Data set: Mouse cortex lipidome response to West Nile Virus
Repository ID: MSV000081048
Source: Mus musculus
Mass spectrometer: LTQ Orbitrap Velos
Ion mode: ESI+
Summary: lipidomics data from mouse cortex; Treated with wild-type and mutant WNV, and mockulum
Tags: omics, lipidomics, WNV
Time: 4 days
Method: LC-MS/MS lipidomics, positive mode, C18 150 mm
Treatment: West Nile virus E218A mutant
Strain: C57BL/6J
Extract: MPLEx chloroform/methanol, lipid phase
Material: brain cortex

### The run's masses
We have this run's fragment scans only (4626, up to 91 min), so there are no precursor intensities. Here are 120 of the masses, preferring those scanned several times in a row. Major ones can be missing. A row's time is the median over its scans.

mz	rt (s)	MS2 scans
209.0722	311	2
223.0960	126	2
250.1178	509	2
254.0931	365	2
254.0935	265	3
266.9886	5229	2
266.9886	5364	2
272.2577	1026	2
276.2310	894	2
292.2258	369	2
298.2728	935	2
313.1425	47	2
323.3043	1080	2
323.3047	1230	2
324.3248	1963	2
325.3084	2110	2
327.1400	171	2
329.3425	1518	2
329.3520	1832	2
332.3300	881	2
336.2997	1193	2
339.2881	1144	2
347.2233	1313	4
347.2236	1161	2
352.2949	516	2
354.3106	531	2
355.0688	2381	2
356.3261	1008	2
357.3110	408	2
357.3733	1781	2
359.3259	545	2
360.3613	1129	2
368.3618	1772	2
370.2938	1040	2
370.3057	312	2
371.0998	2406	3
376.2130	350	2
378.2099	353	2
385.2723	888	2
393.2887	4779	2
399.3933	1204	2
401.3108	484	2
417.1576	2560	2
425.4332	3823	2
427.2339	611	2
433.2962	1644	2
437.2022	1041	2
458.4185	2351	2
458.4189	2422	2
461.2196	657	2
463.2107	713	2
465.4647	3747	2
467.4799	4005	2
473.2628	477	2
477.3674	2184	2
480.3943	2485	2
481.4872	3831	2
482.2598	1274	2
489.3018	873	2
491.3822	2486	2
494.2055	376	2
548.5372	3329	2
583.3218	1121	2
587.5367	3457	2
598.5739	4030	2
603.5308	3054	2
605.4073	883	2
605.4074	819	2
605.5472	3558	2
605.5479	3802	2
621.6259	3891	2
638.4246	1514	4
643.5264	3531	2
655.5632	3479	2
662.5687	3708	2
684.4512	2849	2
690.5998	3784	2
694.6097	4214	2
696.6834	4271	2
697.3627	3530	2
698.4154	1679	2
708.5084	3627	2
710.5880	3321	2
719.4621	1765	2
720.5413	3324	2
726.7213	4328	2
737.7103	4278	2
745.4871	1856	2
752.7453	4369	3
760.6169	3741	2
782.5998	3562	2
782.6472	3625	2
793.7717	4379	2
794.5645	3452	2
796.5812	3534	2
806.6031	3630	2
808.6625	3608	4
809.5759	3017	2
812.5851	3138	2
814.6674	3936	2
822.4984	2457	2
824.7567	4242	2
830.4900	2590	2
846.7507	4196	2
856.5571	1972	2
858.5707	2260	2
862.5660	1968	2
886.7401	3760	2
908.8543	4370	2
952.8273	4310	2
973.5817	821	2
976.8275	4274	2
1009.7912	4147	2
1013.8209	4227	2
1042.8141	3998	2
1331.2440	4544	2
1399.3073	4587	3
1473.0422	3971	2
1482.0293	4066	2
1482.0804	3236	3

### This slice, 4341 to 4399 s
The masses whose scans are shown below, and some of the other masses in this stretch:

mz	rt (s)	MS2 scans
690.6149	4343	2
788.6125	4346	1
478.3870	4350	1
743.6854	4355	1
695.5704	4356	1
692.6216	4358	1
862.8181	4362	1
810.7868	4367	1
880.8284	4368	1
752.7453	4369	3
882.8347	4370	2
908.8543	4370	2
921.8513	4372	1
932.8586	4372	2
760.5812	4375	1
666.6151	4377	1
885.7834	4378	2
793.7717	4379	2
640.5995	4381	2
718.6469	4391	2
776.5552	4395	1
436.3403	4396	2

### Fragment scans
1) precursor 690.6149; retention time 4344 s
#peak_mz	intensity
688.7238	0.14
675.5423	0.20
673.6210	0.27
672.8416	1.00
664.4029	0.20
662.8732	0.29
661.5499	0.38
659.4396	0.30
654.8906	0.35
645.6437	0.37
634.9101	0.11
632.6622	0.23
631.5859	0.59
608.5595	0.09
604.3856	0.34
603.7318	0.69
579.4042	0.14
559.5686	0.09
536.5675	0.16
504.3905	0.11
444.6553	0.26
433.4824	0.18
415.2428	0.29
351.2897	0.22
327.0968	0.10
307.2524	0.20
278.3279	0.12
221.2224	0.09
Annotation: Best ion formula, uncertain: C47H80NO2+. This scan alone may not settle the call.

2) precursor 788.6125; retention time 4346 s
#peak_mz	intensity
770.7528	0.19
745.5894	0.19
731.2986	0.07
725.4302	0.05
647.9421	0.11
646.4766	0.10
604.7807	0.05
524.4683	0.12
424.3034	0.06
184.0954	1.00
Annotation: Best ion formula, uncertain: C44H87NO8P+.

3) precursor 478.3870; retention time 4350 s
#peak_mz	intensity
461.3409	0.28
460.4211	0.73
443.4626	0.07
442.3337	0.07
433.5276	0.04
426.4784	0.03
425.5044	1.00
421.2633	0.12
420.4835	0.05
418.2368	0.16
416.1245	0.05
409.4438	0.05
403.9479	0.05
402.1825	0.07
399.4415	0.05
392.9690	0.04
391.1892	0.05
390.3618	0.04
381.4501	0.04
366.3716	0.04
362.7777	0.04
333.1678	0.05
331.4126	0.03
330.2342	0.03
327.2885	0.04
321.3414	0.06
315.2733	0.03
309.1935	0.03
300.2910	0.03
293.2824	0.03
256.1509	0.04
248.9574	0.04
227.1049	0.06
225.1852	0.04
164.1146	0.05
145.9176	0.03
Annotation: Best ion formula, uncertain: C29H52NO4+. This scan alone may not settle the call.

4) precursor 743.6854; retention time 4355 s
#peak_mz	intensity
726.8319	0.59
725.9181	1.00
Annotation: Best ion formula, uncertain: C47H92NaO4+. This ion alone may not settle the call.

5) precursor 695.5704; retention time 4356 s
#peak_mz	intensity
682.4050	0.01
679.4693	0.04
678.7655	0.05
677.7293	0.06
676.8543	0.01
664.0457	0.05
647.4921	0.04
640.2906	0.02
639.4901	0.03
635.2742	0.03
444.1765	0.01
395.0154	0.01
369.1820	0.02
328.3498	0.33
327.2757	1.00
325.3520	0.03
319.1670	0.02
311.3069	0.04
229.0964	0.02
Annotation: The ion is C47H76NaO2+. This scan alone may not settle the call.

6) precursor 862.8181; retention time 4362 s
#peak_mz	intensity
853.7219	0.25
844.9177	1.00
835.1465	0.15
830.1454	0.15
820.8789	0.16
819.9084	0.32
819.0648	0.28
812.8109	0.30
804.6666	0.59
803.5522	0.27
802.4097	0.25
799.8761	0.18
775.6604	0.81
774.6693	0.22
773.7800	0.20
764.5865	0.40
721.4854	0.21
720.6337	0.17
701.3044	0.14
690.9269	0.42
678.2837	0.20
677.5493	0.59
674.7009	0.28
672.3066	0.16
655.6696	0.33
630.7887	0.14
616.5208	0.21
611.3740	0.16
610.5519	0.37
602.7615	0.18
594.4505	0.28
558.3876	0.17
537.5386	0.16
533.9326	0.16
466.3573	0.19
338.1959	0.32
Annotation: Best ion formula, uncertain: C55H108NO5+. This scan alone may not settle the call.

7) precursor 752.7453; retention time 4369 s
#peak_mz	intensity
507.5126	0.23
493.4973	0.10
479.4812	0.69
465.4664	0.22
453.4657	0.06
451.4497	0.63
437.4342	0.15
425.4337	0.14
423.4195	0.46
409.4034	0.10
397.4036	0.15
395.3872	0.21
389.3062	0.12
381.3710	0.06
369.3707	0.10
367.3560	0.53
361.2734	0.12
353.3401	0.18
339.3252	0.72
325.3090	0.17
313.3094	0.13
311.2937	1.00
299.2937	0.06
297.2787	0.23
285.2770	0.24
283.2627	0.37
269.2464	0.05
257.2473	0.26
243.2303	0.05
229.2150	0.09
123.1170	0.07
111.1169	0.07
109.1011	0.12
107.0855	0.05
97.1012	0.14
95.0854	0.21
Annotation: Best ion formula, uncertain: C48H98NO4+. Estimated probability 0.70.
Fragment ions:
507.5126: C34H67O2+
493.4973: C33H65O2+
479.4812: C32H63O2+
465.4664: C31H61O2+
453.4657: C30H61O2+
451.4497: C30H59O2+
437.4342: C29H57O2+
425.4337: C28H57O2+
423.4195: C28H55O2+
409.4034: C27H53O2+
397.4036: C26H53O2+
395.3872: C26H51O2+
381.3710: C25H49O2+
369.3707: C24H49O2+
367.3560: C24H47O2+
353.3401: C23H45O2+
339.3252: C22H43O2+
325.3090: C21H41O2+
313.3094: C20H41O2+
311.2937: C20H39O2+
299.2937: C19H39O2+
297.2787: C19H37O2+
285.2770: C18H37O2+
283.2627: C18H35O2+
269.2464: C17H33O2+
257.2473: C16H33O2+
229.2150: C14H29O2+
123.1170: C9H15+
111.1169: C8H15+
109.1011: C8H13+
107.0855: C8H11+
97.1012: C7H13+
95.0854: C7H11+

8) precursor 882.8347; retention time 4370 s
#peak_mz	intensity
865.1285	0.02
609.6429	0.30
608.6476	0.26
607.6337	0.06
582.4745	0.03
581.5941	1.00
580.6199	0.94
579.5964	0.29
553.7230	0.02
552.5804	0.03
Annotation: Best ion formula, uncertain: C55H110NO6+. What was isolated is the M+2 isotope of that ion.

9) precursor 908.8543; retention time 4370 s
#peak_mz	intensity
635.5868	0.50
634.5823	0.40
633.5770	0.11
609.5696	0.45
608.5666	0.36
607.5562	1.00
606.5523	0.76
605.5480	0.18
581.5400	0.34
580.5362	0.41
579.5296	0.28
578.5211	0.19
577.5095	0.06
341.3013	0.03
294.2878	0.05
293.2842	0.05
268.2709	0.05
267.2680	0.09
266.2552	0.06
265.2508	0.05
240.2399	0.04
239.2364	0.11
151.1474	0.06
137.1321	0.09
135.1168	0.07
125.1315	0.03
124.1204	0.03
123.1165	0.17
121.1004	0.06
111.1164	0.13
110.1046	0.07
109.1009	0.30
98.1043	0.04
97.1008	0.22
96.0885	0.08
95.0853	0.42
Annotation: Best ion formula, uncertain: C57H112NO6+. What was isolated is the M+2 isotope of that ion.

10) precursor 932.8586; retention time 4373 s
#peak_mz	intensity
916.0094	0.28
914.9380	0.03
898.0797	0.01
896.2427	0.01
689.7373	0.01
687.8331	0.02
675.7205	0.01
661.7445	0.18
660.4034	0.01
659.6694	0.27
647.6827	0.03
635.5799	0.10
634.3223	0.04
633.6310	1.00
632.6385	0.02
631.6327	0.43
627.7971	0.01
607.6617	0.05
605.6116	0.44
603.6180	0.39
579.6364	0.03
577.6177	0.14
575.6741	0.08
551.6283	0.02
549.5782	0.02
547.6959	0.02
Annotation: Best ion formula, uncertain: C59H114NO6+.

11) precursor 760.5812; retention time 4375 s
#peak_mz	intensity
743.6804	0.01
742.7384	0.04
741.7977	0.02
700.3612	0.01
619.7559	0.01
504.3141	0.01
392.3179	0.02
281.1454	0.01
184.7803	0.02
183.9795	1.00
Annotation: Likely the lipid PC 34:1 (C42H82NO8P, [M+H]+). Estimated probability 0.75.

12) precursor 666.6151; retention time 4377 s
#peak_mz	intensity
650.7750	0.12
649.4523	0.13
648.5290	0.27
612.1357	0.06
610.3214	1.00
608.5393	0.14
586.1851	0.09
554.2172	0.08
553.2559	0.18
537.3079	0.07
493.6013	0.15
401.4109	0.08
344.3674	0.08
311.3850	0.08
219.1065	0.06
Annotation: Best ion formula, uncertain: C45H80NO2+. This scan alone may not settle the call.

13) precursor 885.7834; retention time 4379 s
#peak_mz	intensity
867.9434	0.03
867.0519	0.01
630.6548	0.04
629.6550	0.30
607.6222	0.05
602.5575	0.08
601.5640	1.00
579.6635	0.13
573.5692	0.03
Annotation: The ion is C55H106NaO6+. This scan alone may not settle the call.

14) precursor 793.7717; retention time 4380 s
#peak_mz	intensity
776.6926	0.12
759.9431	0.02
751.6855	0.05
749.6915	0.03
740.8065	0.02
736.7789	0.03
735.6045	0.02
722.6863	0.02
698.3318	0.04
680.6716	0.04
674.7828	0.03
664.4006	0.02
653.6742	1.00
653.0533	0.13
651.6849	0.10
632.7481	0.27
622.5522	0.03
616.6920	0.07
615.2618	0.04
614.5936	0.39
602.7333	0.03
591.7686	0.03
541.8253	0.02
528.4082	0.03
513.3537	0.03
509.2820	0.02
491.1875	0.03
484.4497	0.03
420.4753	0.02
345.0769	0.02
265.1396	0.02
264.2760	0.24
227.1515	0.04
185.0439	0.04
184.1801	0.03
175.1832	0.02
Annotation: Best ion formula, uncertain: C50H101N2O4+. This scan alone may not settle the call.

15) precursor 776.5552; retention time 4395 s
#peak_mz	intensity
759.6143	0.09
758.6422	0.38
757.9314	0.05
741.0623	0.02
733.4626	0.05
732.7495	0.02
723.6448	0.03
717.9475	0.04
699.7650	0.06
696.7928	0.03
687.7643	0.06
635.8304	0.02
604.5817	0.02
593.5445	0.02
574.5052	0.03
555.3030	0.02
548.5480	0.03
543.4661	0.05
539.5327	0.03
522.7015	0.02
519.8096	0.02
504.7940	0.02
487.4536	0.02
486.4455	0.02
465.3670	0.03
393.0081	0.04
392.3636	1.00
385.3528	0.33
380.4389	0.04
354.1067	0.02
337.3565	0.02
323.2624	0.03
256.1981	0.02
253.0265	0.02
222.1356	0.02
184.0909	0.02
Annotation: Tentatively the lipid PE 40:5 (C45H80NO8P, [M+H-H2O]+). Estimated probability 0.58.

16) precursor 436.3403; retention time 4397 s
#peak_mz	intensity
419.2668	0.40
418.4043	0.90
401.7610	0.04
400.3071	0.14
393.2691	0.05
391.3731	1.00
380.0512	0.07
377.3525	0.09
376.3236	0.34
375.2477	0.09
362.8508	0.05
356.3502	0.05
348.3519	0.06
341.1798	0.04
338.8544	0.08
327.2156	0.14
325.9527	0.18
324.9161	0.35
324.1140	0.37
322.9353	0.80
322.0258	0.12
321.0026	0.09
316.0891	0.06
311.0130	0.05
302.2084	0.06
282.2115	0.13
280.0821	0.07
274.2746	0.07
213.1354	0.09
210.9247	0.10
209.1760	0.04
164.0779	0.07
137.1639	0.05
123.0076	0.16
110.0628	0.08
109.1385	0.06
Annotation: Best ion formula, uncertain: C26H46NO4+. Much of the strong signal is not assigned to this ion.

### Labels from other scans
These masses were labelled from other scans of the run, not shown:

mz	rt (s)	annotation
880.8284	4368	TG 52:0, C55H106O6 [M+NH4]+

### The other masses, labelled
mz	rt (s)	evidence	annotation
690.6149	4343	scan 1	tentatively C47H80NO2+
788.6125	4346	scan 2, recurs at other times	tentatively C44H87NO8P+ (perhaps background, or a peak's tail)
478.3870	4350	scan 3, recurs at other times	tentatively C29H52NO4+ (perhaps background, or a peak's tail)
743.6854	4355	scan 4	tentatively C47H92NaO4+
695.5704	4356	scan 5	probably C47H76NaO2+
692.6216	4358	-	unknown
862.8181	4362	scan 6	tentatively C55H108NO5+
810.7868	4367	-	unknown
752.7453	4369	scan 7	tentatively C48H98NO4+
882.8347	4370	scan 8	perhaps an isotope peak of C55H110NO6+
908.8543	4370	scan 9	perhaps an isotope peak of C57H112NO6+
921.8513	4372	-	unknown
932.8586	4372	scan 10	tentatively C59H114NO6+
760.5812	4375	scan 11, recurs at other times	likely PC 34:1, C42H82NO8P [M+H]+ (perhaps background, or a peak's tail)
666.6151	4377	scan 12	tentatively C45H80NO2+
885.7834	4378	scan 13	probably C55H106NaO6+
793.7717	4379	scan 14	tentatively C50H101N2O4+
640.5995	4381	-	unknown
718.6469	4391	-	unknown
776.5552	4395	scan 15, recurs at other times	tentatively PE 40:5, C45H80NO8P [M+H-H2O]+ (perhaps background, or a peak's tail)
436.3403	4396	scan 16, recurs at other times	tentatively C26H46NO4+ (the spectrum may be mixed) (perhaps background, or a peak's tail)